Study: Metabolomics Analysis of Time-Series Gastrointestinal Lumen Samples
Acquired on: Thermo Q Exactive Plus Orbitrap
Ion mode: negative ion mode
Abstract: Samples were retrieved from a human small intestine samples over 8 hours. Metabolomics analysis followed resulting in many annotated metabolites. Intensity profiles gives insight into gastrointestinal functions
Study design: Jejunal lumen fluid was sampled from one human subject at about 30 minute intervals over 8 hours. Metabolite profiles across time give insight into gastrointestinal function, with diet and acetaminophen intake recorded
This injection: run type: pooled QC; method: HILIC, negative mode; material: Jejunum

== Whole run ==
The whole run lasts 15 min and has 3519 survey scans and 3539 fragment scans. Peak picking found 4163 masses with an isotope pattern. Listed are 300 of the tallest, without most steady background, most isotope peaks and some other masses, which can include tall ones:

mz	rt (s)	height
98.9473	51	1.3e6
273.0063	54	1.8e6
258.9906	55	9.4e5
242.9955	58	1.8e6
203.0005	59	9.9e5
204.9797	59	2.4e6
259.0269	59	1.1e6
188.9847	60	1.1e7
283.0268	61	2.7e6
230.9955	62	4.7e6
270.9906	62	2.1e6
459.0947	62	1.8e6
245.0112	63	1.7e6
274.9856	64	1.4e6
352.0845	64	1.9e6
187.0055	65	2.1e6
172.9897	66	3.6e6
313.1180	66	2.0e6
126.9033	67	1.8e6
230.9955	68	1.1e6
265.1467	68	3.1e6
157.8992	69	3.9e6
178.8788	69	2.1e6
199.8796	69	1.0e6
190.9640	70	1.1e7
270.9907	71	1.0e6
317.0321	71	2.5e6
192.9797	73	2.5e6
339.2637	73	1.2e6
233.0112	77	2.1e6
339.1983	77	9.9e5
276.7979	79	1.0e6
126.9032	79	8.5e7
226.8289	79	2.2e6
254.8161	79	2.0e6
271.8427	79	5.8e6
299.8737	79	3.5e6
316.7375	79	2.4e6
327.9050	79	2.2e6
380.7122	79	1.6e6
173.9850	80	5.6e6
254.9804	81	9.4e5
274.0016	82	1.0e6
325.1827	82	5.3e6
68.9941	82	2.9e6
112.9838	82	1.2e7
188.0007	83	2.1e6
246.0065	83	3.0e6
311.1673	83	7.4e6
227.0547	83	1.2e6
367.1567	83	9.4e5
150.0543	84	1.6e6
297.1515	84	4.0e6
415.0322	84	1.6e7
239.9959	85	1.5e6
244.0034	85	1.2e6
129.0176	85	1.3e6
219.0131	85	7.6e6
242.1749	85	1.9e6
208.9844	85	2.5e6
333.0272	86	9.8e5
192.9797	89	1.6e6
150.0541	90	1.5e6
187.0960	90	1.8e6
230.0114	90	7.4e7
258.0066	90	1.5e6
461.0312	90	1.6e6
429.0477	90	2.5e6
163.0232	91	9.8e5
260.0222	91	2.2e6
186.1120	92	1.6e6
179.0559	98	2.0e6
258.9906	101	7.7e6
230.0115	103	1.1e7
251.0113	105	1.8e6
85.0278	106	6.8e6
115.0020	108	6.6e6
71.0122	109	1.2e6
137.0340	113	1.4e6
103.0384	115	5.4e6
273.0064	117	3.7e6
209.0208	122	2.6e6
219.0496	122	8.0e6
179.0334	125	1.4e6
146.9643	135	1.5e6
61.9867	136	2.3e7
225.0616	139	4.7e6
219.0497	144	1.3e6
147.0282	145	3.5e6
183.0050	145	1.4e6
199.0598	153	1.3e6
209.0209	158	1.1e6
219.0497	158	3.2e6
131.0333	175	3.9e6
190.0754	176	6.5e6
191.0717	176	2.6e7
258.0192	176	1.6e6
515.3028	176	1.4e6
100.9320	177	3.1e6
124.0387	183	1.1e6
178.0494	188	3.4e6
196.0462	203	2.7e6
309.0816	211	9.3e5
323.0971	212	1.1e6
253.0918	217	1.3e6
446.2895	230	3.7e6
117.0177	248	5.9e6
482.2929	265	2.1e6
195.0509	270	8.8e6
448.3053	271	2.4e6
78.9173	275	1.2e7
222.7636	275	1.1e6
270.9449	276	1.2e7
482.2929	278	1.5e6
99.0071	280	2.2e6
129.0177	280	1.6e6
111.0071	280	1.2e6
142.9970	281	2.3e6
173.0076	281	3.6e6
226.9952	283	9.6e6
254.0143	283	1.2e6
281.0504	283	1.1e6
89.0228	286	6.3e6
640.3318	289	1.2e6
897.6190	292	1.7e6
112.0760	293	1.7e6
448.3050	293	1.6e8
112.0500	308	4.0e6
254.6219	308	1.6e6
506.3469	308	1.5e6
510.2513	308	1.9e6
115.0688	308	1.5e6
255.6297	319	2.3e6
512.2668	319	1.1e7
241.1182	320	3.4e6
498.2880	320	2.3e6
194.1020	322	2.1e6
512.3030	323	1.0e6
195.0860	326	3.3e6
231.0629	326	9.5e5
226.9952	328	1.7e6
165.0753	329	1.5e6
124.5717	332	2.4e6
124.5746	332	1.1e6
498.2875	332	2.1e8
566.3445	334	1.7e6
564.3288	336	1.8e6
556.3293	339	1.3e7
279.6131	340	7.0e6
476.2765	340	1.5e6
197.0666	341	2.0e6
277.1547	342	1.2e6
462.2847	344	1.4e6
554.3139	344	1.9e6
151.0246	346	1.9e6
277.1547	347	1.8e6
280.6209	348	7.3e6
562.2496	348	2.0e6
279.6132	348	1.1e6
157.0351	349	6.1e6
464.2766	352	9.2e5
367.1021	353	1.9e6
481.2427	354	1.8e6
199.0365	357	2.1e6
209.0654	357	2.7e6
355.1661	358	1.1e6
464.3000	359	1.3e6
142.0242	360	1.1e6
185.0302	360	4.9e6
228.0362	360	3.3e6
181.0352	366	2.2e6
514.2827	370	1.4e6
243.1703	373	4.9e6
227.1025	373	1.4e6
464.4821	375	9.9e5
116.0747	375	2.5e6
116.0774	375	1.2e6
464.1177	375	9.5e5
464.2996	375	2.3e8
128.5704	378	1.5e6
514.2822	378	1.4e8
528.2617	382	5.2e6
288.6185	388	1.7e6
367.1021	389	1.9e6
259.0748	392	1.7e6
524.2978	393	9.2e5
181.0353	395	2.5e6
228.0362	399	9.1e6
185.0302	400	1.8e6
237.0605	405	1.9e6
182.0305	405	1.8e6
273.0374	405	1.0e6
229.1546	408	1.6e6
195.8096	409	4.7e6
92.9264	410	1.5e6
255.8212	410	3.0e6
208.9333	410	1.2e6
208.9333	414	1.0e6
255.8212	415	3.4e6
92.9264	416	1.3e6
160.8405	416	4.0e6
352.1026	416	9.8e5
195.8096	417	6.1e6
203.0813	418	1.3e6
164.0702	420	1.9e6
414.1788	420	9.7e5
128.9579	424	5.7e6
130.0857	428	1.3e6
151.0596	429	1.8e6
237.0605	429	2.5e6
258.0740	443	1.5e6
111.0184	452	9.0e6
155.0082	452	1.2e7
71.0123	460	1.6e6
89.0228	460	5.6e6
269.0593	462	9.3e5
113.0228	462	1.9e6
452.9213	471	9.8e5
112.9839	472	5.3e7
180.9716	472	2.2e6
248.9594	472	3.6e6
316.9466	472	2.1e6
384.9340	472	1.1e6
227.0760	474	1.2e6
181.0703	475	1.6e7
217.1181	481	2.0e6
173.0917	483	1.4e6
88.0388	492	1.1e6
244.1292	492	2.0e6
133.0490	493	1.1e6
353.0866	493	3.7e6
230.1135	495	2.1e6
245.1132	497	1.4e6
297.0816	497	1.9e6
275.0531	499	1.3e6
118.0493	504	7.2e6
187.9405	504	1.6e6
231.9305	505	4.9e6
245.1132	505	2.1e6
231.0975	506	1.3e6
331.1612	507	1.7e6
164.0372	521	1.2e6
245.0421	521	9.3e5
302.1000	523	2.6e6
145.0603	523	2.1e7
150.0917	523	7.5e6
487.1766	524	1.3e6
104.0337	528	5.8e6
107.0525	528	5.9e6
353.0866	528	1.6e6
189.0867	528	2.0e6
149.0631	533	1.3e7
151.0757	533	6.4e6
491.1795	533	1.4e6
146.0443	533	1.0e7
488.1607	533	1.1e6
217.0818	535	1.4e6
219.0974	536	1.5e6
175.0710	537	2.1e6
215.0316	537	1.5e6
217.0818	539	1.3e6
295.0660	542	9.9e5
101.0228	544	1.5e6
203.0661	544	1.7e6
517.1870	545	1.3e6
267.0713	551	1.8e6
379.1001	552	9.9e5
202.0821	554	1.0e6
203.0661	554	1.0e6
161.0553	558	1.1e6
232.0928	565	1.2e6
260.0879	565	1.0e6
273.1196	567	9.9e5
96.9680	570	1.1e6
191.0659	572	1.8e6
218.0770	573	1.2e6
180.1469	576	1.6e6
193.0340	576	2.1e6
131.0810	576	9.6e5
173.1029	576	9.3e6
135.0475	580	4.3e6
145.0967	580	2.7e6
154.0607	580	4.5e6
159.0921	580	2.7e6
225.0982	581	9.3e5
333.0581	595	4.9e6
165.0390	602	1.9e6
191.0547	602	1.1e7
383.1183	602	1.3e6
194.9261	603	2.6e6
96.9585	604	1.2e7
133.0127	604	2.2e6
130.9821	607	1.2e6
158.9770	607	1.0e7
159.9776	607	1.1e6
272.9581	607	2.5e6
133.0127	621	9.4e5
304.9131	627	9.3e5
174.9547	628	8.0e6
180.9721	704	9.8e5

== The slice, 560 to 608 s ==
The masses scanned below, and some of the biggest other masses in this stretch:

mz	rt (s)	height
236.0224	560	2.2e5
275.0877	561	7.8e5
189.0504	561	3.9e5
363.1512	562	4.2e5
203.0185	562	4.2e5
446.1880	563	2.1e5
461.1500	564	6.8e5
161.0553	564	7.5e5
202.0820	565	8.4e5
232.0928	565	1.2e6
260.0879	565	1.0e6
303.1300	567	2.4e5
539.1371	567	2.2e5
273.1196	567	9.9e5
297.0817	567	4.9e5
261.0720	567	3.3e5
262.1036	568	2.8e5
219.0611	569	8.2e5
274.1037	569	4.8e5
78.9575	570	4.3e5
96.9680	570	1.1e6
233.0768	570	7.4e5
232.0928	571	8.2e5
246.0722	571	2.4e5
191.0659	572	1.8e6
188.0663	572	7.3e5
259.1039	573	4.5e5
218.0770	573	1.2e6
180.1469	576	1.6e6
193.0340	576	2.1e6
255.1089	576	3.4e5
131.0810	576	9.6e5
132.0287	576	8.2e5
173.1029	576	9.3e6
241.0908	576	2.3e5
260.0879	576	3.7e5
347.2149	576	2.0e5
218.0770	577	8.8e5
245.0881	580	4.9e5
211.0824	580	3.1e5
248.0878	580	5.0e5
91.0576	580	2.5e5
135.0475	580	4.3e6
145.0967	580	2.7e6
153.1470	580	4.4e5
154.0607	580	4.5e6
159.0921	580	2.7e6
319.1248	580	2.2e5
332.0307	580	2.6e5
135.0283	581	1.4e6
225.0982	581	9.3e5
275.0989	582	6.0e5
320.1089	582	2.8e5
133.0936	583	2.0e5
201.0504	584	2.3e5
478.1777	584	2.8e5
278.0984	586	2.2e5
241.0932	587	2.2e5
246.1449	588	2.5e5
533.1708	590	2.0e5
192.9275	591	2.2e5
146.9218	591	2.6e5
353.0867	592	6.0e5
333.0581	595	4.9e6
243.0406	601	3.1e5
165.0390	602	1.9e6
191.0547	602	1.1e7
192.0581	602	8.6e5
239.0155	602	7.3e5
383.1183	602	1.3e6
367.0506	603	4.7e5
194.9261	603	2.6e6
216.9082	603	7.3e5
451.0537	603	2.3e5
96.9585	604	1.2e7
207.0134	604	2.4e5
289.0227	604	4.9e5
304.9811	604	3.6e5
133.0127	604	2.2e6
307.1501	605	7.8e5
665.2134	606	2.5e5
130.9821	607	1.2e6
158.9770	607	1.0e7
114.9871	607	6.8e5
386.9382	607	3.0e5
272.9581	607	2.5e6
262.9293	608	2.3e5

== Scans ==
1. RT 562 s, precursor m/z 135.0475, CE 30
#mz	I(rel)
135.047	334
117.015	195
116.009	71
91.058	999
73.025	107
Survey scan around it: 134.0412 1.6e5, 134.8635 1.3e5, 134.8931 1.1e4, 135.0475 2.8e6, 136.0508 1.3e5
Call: Losses from the precursor: CO2 to 91.058. Ranked ion formulas (unconfirmed): C5H11O2S- 0.14.

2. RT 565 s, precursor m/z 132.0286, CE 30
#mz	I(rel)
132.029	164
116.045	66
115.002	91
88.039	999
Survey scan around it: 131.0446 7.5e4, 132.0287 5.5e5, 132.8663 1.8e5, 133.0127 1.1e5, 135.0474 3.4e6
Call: Likely formula C4H7NO4 ([M-H]-, ion C4H6NO4-).
Structure candidates for C4H7NO4 [M-H]-, most likely first:
- Aspartic acid, NC(CC(=O)O)C(=O)O 44%
- Iminodiacetic acid, O=C(O)CNCC(=O)O 5%
- none of these 51%
Assigned peaks:
- 88.039 C3H6NO2- loss of CO2
- 115.002 C4H3O4- loss of NH3
- 132.029 precursor

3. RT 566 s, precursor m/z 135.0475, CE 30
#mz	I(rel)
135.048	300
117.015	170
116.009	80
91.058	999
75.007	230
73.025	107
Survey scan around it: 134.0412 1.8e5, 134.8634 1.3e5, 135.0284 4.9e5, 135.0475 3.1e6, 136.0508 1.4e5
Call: Losses from the precursor: CO2 to 91.058. Ranked ion formulas (unconfirmed): C5H11O2S- 0.15.

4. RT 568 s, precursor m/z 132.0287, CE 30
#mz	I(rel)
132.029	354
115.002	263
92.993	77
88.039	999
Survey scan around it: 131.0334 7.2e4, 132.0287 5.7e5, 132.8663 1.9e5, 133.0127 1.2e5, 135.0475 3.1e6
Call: Likely formula C4H7NO4 ([M-H]-, ion C4H6NO4-).
Structure candidates for C4H7NO4 [M-H]-, most likely first:
- Aspartic acid, NC(CC(=O)O)C(=O)O 38%
- Iminodiacetic acid, O=C(O)CNCC(=O)O 7%
- none of these 55%
Assigned peaks:
- 88.039 C3H6NO2- loss of CO2
- 115.002 C4H3O4- loss of NH3
- 132.029 precursor

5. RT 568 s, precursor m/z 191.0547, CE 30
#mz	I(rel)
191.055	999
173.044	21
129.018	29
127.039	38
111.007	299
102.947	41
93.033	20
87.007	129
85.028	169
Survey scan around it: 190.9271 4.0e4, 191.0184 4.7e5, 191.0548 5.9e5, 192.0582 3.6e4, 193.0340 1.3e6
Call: Ion formula C7H11O6-; adduct and structure open. This scan alone may not settle the call.
Assigned peaks:
- 85.028 C4H5O2-
- 87.007 C3H3O3-
- 93.033 C6H5O-
- 111.007 C5H3O3-
- 127.039 C6H7O3- loss of CH2O2 + H2O
- 129.018 C5H5O4- loss of C2H6O2
- 173.044 C7H9O5- loss of H2O
- 191.055 precursor

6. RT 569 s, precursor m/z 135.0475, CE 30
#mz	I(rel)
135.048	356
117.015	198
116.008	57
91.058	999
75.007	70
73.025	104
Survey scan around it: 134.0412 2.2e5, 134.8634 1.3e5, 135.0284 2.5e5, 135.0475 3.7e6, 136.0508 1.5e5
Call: Losses from the precursor: CO2 to 91.058. Ranked ion formulas (unconfirmed): C5H11O2S- 0.10.

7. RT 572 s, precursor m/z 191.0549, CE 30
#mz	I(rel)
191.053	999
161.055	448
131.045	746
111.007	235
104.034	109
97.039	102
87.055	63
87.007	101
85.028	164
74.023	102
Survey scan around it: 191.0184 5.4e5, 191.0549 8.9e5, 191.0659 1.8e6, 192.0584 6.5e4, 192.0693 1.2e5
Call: Ion formula C7H11O6-; adduct and structure open. This scan alone may not settle the call. Much of the strong signal is not assigned to this ion. The spectrum may be mixed.

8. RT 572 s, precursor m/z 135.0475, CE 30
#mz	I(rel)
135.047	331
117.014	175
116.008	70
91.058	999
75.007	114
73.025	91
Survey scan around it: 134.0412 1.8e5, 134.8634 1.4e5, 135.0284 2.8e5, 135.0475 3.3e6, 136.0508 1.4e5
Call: Losses from the precursor: CO2 to 91.058.

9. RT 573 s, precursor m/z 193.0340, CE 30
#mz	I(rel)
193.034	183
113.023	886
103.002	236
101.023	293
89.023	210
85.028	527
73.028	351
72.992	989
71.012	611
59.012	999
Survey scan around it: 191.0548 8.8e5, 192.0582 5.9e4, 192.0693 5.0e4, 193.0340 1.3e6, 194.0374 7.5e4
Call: Ion formula C6H9O7-; adduct and structure open. Class: Organooxygen compounds.
Assigned peaks:
- 59.012 C2H3O2-
- 71.012 C3H3O2-
- 72.992 C2HO3-
- 73.028 C3H5O2-
- 85.028 C4H5O2-
- 89.023 C3H5O3-
- 101.023 C4H5O3- loss of C2H4O4
- 103.002 C3H3O4- loss of C3H6O3
- 113.023 C5H5O3- loss of CH4O4
- 193.034 precursor

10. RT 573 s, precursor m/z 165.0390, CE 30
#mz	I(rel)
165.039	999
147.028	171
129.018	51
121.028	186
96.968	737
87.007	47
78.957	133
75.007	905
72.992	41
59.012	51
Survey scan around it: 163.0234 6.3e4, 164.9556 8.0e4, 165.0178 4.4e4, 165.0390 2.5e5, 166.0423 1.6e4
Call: Ion formula C5H9O6-; adduct and structure open. Class: Organooxygen compounds.
Assigned peaks:
- 59.012 C2H3O2-
- 72.992 C2HO3- loss of C3H8O3
- 75.007 C2H3O3- loss of C3H6O3
- 87.007 C3H3O3- loss of C2H6O3
- 129.018 C5H5O4- loss of 2 H2O
- 147.028 C5H7O5- loss of H2O
- 165.039 precursor

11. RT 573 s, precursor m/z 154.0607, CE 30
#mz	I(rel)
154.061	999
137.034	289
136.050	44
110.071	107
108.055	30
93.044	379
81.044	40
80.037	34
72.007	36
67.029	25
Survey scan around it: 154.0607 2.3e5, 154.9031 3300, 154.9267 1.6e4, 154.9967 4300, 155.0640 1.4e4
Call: Level 2: histidine | C6H9N3O2 | [M-H]- | NC(Cc1c[nH]cn1)C(=O)O. Compound class: Organic acids and derivatives > Carboxylic acids and derivatives.
Assigned peaks:
- 67.029 C3H3N2- loss of C3H5NO2
- 72.007 C2H2NO2- loss of C4H6N2
- 81.044 C4H5N2- (*Cc1c[nH]cn1)
- 93.044 C5H5N2- loss of CH3NO2
- 108.055 C5H6N3- loss of CH2O2
- 110.071 C5H8N3- loss of CO2
- 136.050 C6H6N3O- loss of H2O
- 137.034 C6H5N2O2- loss of NH3
- 154.061 precursor

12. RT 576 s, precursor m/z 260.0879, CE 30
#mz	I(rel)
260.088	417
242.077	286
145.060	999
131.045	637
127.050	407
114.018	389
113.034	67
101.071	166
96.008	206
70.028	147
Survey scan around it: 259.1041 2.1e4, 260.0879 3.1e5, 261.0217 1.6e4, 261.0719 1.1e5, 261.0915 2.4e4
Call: Likely formula C9H15N3O6 ([M-H]-, ion C9H14N3O6-). Class: Carboxylic acids and derivatives.
Structure candidates for C9H15N3O6 [M-H]-, most likely first:
- aspartylglutamine, NC(=O)CCC(NC(=O)C(N)CC(=O)O)C(=O)O 29%
- glu-asn, NC(=O)CC(NC(=O)C(N)CCC(=O)O)C(=O)O 13%
- none of these 58%
Assigned peaks:
- 70.028 C3H4NO-
- 96.008 C4H2NO2-
- 101.071 C4H9N2O-
- 113.034 C4H5N2O2-
- 114.018 C4H4NO3-
- 127.050 C5H7N2O2-
- 131.045 C4H7N2O3-
- 145.060 C5H9N2O3-
- 242.077 C9H12N3O5- loss of H2O
- 260.088 precursor

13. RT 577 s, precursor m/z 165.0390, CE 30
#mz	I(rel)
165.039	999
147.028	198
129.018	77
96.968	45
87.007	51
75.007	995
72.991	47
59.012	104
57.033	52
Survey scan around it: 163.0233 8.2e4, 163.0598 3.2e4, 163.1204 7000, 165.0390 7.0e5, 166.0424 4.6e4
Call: Likely Xylonic acid, O=C(O)C(O)C(O)C(O)CO (C5H10O6, [M-H]-).
Structure candidates for C5H10O6 [M-H]-, most likely first:
- Xylonic acid, O=C(O)C(O)C(O)C(O)CO 79%
- none of these 21%
Assigned peaks:
- 57.033 C3H5O-
- 59.012 C2H3O2- acetate or sugar cross-ring ion
- 72.991 C2HO3- loss of C3H8O3
- 75.007 C2H3O3- loss of C3H6O3
- 87.007 C3H3O3- loss of C2H6O3
- 129.018 C5H5O4- loss of 2 H2O
- 147.028 C5H7O5- loss of H2O
- 165.039 precursor

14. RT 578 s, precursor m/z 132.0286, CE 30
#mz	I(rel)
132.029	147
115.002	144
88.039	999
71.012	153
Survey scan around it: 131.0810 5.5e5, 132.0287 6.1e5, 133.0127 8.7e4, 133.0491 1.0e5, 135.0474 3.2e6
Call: [M-H]- of C4H7NO4; best candidate, uncertain: Aspartic acid, NC(CC(=O)O)C(=O)O. Class: Carboxylic acids and derivatives.
Structure candidates for C4H7NO4 [M-H]-, most likely first:
- Aspartic acid, NC(CC(=O)O)C(=O)O 55%
- none of these 45%
Assigned peaks:
- 71.012 C3H3O2- loss of CH3NO2
- 88.039 C3H6NO2- loss of CO2
- 115.002 C4H3O4- loss of NH3
- 132.029 precursor

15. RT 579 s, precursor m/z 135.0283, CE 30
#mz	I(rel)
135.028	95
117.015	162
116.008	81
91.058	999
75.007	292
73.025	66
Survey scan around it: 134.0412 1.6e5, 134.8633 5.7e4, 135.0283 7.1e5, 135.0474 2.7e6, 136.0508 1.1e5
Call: Ion formula probably C4H7O5-. This scan alone may not settle the call. Much of the strong signal is not assigned to this ion. The spectrum may be mixed.

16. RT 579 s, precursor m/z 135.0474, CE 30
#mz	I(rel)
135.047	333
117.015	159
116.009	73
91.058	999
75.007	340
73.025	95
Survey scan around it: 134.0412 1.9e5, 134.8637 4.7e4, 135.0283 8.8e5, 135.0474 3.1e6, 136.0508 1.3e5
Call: Losses from the precursor: CO2 to 91.058.

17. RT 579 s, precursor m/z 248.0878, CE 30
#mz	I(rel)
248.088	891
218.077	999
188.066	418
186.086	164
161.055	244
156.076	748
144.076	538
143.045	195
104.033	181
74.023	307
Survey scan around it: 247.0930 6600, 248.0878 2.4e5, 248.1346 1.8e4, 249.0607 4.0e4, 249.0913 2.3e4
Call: Ion formula C8H14N3O6-; adduct and structure open.
Assigned peaks:
- 74.023 C2H4NO2-
- 104.033 C3H6NO3-
- 143.045 C5H7N2O3-
- 144.076 C5H10N3O2-
- 156.076 C6H10N3O2- loss of C2H4O4
- 161.055 C5H9N2O4- loss of C3H5NO2
- 186.086 C7H12N3O3- loss of CH2O3
- 188.066 C6H10N3O4- loss of C2H4O2
- 218.077 C7H12N3O5- loss of CH2O
- 248.088 precursor

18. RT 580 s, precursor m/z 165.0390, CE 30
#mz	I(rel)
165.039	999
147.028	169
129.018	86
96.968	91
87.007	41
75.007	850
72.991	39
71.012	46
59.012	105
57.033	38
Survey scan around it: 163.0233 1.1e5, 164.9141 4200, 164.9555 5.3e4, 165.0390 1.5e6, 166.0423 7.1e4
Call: Likely Xylonic acid, O=C(O)C(O)C(O)C(O)CO (C5H10O6, [M-H]-). Class: Organooxygen compounds.
Structure candidates for C5H10O6 [M-H]-, most likely first:
- Xylonic acid, O=C(O)C(O)C(O)C(O)CO 77%
- none of these 23%
Assigned peaks:
- 57.033 C3H5O-
- 59.012 C2H3O2- acetate or sugar cross-ring ion
- 71.012 C3H3O2- loss of C2H6O4
- 72.991 C2HO3- loss of C3H8O3
- 75.007 C2H3O3- loss of C3H6O3
- 87.007 C3H3O3- loss of C2H6O3
- 129.018 C5H5O4- loss of 2 H2O
- 147.028 C5H7O5- loss of H2O
- 165.039 precursor

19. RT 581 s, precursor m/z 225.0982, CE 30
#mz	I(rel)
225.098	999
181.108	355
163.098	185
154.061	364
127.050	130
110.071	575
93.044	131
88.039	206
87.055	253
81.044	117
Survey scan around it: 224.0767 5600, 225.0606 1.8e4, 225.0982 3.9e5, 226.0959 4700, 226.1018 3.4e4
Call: Likely formula C9H14N4O3 ([M-H]-, ion C9H13N4O3-). Class: Carboxylic acids and derivatives.
Structure candidates for C9H14N4O3 [M-H]-, most likely first:
- Alanylhistidine, CC(N)C(=O)NC(Cc1cnc[nH]1)C(=O)O 42%
- Carnosine, NCCC(=O)NC(Cc1cnc[nH]1)C(=O)O 34%
- none of these 24%
Assigned peaks:
- 81.044 C4H5N2-
- 87.055 C3H7N2O-
- 88.039 C3H6NO2-
- 93.044 C5H5N2-
- 110.071 C5H8N3-
- 127.050 C5H7N2O2- loss of C4H6N2O
- 154.061 C6H8N3O2- loss of C3H5NO
- 163.098 C8H11N4- loss of CH2O3
- 181.108 C8H13N4O- loss of CO2
- 225.098 precursor

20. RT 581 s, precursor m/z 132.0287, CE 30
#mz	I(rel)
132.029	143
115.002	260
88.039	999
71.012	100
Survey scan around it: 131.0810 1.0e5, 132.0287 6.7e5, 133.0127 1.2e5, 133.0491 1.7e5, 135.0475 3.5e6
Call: [M-H]- of C4H7NO4; best candidate, uncertain: Aspartic acid, NC(CC(=O)O)C(=O)O. Class: Carboxylic acids and derivatives.
Structure candidates for C4H7NO4 [M-H]-, most likely first:
- Aspartic acid, NC(CC(=O)O)C(=O)O 55%
- none of these 45%
Assigned peaks:
- 71.012 C3H3O2- loss of CH3NO2
- 88.039 C3H6NO2- loss of CO2
- 115.002 C4H3O4- loss of NH3
- 132.029 precursor

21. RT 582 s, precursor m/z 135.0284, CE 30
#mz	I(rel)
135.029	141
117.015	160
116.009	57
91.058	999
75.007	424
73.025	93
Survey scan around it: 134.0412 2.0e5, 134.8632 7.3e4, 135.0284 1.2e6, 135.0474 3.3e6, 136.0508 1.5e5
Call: Ion formula probably C4H7O5-. This scan alone may not settle the call. The spectrum may be mixed.

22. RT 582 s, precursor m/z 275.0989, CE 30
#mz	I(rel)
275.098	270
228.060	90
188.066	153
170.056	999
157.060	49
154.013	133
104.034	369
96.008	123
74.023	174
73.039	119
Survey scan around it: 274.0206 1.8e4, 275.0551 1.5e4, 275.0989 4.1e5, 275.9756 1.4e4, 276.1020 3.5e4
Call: Ion formula C9H15N4O6-; adduct and structure open. Class: Polypeptides.
Assigned peaks:
- 73.039 C2H5N2O-
- 96.008 C4H2NO2-
- 104.034 C3H6NO3-
- 154.013 C6H4NO4-
- 157.060 C6H9N2O3-
- 170.056 C6H8N3O3-
- 188.066 C6H10N3O4- loss of C3H5NO2
- 228.060 C8H10N3O5- loss of CH5NO
- 275.098 precursor

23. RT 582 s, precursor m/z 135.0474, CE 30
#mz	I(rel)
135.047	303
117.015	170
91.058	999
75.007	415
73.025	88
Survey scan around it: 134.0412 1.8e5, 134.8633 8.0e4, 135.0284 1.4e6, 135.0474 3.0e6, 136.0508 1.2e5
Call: Losses from the precursor: CO2 to 91.058.

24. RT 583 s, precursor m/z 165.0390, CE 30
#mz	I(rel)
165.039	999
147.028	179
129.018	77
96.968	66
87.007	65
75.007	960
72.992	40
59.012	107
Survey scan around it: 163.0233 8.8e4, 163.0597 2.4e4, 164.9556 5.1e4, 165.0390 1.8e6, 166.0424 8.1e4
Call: Likely Xylonic acid, O=C(O)C(O)C(O)C(O)CO (C5H10O6, [M-H]-). Class: Organooxygen compounds.
Structure candidates for C5H10O6 [M-H]-, most likely first:
- Xylonic acid, O=C(O)C(O)C(O)C(O)CO 78%
- none of these 22%
Assigned peaks:
- 59.012 C2H3O2- acetate or sugar cross-ring ion
- 72.992 C2HO3- loss of C3H8O3
- 75.007 C2H3O3- loss of C3H6O3
- 87.007 C3H3O3- loss of C2H6O3
- 129.018 C5H5O4- loss of 2 H2O
- 147.028 C5H7O5- loss of H2O
- 165.039 precursor

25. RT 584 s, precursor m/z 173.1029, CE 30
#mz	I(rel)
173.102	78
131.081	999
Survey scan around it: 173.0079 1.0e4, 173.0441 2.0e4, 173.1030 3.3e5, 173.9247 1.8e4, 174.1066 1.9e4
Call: [M-H]- of C6H14N4O2; best candidate, uncertain: Arginine, NC(N)=NCCCC(N)C(=O)O.
Structure candidates for C6H14N4O2 [M-H]-, most likely first:
- Arginine, NC(N)=NCCCC(N)C(=O)O 64%
- none of these 36%
Assigned peaks:
- 131.081 C5H11N2O2- loss of CH2N2
- 173.102 precursor

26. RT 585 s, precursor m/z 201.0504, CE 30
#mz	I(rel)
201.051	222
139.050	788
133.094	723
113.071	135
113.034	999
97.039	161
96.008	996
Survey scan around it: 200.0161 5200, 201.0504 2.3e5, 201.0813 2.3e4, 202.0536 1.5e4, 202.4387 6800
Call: Ion formula probably C7H9N2O5-.
Structure candidates for C7H10N2O5 [M-H]-, most likely first:
- NC1CC(=O)N(C(CO)C(=O)O)C1=O 9%
- C=C(NC(=O)C(N)CC(=O)O)C(=O)O (in silico) 6%
- 2-amino-3-(2,5-dioxomorpholin-4-yl)propanoic acid, NC(CN1CC(=O)OCC1=O)C(=O)O 4%
- 5-(carboxymethyl)-6-oxopiperazine-2-carboxylic acid, O=C(O)CC1NCC(C(=O)O)NC1=O 4%
- none of these 77%
Assigned peaks:
- 96.008 C4H2NO2-
- 97.039 C4H5N2O-
- 113.034 C4H5N2O2- loss of C3H4O3
- 113.071 C5H9N2O- loss of C2O4
- 139.050 C6H7N2O2- loss of CH2O3
- 201.051 precursor

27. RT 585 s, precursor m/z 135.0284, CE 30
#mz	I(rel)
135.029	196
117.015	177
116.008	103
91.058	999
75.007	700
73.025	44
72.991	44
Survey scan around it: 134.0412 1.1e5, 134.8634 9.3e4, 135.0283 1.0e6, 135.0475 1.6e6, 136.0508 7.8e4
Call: Ion formula C4H7O5-; adduct and structure open. The spectrum may be mixed.

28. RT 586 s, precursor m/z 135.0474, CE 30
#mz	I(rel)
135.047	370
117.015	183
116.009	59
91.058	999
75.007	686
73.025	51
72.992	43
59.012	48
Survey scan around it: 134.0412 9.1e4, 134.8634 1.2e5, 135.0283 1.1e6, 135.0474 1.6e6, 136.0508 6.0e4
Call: Losses from the precursor: CO2 to 91.058.

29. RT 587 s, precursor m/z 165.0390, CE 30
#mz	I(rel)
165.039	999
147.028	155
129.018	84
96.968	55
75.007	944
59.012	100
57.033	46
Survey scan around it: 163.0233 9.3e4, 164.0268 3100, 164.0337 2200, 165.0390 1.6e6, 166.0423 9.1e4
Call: Likely Xylonic acid, O=C(O)C(O)C(O)C(O)CO (C5H10O6, [M-H]-).
Structure candidates for C5H10O6 [M-H]-, most likely first:
- Xylonic acid, O=C(O)C(O)C(O)C(O)CO 78%
- none of these 22%
Assigned peaks:
- 57.033 C3H5O-
- 59.012 C2H3O2- acetate or sugar cross-ring ion
- 75.007 C2H3O3- loss of C3H6O3
- 129.018 C5H5O4- loss of 2 H2O
- 147.028 C5H7O5- loss of H2O
- 165.039 precursor

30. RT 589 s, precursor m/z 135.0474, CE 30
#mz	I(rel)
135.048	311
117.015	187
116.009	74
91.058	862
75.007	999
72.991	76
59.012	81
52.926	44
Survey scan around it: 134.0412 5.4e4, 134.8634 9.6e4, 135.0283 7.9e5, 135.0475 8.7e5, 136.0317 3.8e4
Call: Losses from the precursor: CO2 to 91.058. Small ions: 59.012 C2H3O2-. The spectrum may be mixed.

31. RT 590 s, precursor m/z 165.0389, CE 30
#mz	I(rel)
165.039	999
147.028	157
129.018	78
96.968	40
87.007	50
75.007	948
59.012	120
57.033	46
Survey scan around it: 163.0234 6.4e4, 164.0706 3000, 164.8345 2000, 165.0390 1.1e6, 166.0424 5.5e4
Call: Likely Xylonic acid, O=C(O)C(O)C(O)C(O)CO (C5H10O6, [M-H]-). Class: Organooxygen compounds.
Structure candidates for C5H10O6 [M-H]-, most likely first:
- Xylonic acid, O=C(O)C(O)C(O)C(O)CO 78%
- none of these 22%
Assigned peaks:
- 57.033 C3H5O-
- 59.012 C2H3O2- acetate or sugar cross-ring ion
- 75.007 C2H3O3- loss of C3H6O3
- 87.007 C3H3O3- loss of C2H6O3
- 129.018 C5H5O4- loss of 2 H2O
- 147.028 C5H7O5- loss of H2O
- 165.039 precursor

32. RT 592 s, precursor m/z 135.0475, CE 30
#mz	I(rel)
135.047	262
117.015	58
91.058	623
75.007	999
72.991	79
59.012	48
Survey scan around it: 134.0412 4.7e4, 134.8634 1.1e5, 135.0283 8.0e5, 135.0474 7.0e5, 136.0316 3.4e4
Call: Losses from the precursor: CO2 to 91.058. The spectrum may be mixed.

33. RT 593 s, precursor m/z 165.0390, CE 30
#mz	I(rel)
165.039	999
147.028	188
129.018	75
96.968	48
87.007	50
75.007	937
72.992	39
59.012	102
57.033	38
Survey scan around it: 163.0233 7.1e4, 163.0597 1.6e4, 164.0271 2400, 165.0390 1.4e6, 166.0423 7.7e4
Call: Likely Xylonic acid, O=C(O)C(O)C(O)C(O)CO (C5H10O6, [M-H]-). Class: Organooxygen compounds.
Structure candidates for C5H10O6 [M-H]-, most likely first:
- Xylonic acid, O=C(O)C(O)C(O)C(O)CO 78%
- none of these 22%
Assigned peaks:
- 57.033 C3H5O-
- 59.012 C2H3O2- acetate or sugar cross-ring ion
- 72.992 C2HO3- loss of C3H8O3
- 75.007 C2H3O3- loss of C3H6O3
- 87.007 C3H3O3- loss of C2H6O3
- 129.018 C5H5O4- loss of 2 H2O
- 147.028 C5H7O5- loss of H2O
- 165.039 precursor

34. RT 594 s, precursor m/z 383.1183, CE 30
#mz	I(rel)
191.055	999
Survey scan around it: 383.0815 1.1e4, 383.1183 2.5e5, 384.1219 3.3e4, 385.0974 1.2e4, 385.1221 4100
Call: Ion formula probably C14H23O12-. This scan alone may not settle the call.
Assigned peaks:
- 191.055 C7H11O6-

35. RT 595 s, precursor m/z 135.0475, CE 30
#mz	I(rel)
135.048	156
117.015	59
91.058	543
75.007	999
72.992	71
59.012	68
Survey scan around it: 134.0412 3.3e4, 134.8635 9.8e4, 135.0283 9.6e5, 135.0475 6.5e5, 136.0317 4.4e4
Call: Losses from the precursor: CO2 to 91.058. Small ions: 59.012 C2H3O2-. The spectrum may be mixed.

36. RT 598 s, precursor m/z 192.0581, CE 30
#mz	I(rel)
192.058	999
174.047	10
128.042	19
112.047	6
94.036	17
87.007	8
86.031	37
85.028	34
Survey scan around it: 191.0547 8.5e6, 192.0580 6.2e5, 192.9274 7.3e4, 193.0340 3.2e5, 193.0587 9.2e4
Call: Ion formula C7H11O6-; adduct and structure open. The selected precursor is its M+1 isotope peak.

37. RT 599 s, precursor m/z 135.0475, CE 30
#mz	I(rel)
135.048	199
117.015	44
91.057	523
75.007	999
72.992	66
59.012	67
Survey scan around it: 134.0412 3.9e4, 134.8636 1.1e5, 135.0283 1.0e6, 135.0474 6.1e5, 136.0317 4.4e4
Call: Losses from the precursor: CO2 to 91.057. Small ions: 59.012 C2H3O2-. The spectrum may be mixed.

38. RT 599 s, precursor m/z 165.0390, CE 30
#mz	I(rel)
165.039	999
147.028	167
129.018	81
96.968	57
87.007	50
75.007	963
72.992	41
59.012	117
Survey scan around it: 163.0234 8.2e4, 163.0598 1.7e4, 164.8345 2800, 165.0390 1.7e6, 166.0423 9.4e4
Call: Likely Xylonic acid, O=C(O)C(O)C(O)C(O)CO (C5H10O6, [M-H]-).
Structure candidates for C5H10O6 [M-H]-, most likely first:
- Xylonic acid, O=C(O)C(O)C(O)C(O)CO 78%
- none of these 22%
Assigned peaks:
- 59.012 C2H3O2- acetate or sugar cross-ring ion
- 72.992 C2HO3- loss of C3H8O3
- 75.007 C2H3O3- loss of C3H6O3
- 87.007 C3H3O3- loss of C2H6O3
- 129.018 C5H5O4- loss of 2 H2O
- 147.028 C5H7O5- loss of H2O
- 165.039 precursor

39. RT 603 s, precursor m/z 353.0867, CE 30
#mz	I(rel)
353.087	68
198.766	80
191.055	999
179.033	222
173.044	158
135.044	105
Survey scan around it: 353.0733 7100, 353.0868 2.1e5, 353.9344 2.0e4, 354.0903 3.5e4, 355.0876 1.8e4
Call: Chlorogenic Acid, C16H18O9, [M-H]-, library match (level 2). SMILES O=C(C=Cc1ccc(O)c(O)c1)OC1CC(O)(C(=O)O)CC(O)C1O. Class: Organic oxygen compounds / Organooxygen compounds.
Assigned peaks:
- 135.044 C8H7O2- (*C=Cc1ccc(O)c(O)c1)
- 173.044 C7H9O5- (*C1CC(O)(C(=O)O)CC(O)C1O)
- 179.033 C9H7O4- caffeate
- 191.055 C7H11O6- quinate
- 353.087 precursor

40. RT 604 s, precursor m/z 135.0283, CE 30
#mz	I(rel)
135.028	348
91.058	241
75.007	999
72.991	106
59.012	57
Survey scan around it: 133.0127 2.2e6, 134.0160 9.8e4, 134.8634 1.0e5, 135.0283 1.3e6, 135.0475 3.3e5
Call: Putatively Threonic acid (C4H8O5, [M-H]-): O=C(O)C(O)C(O)CO Stereochemistry is not determined. Belongs to Organooxygen compounds.
Assigned peaks:
- 59.012 C2H3O2- acetate or sugar cross-ring ion
- 72.991 C2HO3- loss of C2H6O2
- 75.007 C2H3O3- loss of C2H4O2
- 135.028 precursor

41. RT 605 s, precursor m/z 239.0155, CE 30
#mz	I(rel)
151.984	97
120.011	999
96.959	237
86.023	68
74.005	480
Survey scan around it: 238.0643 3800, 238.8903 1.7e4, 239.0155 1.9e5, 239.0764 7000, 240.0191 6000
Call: Best structure, with high confidence: Cystine, NC(CSSCC(N)C(=O)O)C(=O)O (C6H12N2O4S2, [M-H]-). Class: Carboxylic acids and derivatives.
Structure candidates for C6H12N2O4S2 [M-H]-, most likely first:
- Cystine, NC(CSSCC(N)C(=O)O)C(=O)O 94%
- none of these 6%
Assigned peaks:
- 74.005 C2H4NS-
- 86.023 C3H4NO2-
- 96.959 HO4S-
- 120.011 C3H6NO2S-
- 151.984 C3H6NO2S2- loss of C3H5NO2

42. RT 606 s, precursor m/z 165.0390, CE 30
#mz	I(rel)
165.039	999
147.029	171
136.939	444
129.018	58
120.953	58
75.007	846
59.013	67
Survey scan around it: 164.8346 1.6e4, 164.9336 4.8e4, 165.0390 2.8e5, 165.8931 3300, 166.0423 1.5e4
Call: Likely formula C5H10O6 ([M-H]-, ion C5H9O6-).
Structure candidates for C5H10O6 [M-H]-, most likely first:
- Xylonic acid, O=C(O)C(O)C(O)C(O)CO 32%
- 2,3,5,5-tetrahydroxypentanoic acid, O=C(O)C(O)C(O)CC(O)O 8%
- 3,4,5-trihydroxypentaneperoxoic acid, O=C(CC(O)C(O)CO)OO 5%
- none of these 55%
Assigned peaks:
- 59.013 C2H3O2-
- 75.007 C2H3O3- loss of C3H6O3
- 129.018 C5H5O4- loss of 2 H2O
- 147.029 C5H7O5- loss of H2O
- 165.039 precursor

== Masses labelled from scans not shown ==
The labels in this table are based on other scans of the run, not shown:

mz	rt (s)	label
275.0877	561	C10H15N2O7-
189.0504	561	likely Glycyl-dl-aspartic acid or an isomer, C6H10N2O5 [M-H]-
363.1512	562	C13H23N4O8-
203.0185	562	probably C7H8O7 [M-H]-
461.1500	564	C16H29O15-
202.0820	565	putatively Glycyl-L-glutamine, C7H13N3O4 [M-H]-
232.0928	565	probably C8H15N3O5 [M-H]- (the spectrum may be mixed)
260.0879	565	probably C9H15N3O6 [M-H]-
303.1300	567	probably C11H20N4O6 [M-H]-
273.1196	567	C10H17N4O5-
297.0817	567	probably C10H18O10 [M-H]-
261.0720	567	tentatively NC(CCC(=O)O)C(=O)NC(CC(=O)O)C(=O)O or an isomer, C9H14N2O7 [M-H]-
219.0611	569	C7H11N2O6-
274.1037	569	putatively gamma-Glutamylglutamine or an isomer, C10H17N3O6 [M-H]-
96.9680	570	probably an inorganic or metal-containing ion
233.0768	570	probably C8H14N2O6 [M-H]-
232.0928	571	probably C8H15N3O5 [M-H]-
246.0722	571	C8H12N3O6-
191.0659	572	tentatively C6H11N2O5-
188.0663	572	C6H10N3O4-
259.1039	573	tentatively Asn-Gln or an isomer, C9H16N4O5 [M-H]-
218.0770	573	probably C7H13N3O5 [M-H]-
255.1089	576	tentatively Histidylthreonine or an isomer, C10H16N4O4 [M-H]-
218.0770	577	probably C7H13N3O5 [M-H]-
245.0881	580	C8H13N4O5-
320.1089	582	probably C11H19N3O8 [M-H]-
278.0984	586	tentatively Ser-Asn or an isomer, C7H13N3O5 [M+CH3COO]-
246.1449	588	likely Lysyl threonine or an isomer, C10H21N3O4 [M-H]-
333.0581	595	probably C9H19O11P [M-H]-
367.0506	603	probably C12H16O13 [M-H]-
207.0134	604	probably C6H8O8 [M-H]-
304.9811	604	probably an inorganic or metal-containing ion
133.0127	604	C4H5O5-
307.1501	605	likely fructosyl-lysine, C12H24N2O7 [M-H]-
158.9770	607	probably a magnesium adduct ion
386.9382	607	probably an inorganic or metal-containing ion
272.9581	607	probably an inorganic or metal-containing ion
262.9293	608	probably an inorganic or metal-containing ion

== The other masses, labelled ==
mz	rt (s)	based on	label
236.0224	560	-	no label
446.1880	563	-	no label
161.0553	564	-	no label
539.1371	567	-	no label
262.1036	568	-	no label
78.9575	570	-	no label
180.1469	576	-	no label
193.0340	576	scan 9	C6H9O7-
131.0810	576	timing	probably an in-source fragment of the molecule that gives 173.1029 (tentatively Arginine)
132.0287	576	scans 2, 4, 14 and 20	tentatively Aspartic acid, C4H7NO4 [M-H]-
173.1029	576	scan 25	tentatively Arginine, C6H14N4O2 [M-H]-
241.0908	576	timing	probably [M-H+HCOONa]- of the molecule that gives 173.1029 (tentatively Arginine)
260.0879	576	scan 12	probably C9H15N3O6 [M-H]-
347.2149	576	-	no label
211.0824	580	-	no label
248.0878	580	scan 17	C8H14N3O6-
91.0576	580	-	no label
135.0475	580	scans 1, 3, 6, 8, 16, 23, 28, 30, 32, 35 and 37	no label
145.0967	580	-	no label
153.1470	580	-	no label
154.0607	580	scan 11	putatively histidine, C6H9N3O2 [M-H]-
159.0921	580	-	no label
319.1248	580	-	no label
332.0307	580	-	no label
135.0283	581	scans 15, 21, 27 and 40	putatively Threonic acid, C4H8O5 [M-H]-
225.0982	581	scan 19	probably C9H14N4O3 [M-H]-
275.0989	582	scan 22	C9H15N4O6-
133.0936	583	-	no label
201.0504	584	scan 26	tentatively C7H9N2O5-
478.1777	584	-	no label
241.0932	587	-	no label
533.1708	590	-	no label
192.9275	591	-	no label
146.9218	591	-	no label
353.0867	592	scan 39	putatively Chlorogenic Acid, C16H18O9 [M-H]-
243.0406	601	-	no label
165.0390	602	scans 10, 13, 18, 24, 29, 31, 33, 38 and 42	likely Xylonic acid, C5H10O6 [M-H]-
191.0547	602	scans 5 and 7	probably C7H11O6-
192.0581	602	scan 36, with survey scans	probably an isotope peak of 191.0547
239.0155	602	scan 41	Cystine, C6H12N2O4S2 [M-H]-
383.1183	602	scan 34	tentatively C14H23O12-
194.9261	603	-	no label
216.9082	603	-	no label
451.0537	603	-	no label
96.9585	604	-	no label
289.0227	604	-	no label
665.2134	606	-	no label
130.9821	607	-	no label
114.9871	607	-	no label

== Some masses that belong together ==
- At 576 s, 3 masses probably come from one molecule, tentatively Arginine (C6H14N4O2): 173.1029 [M-H]-, 241.0908 [M-H+HCOONa]- and 131.0810 fragment.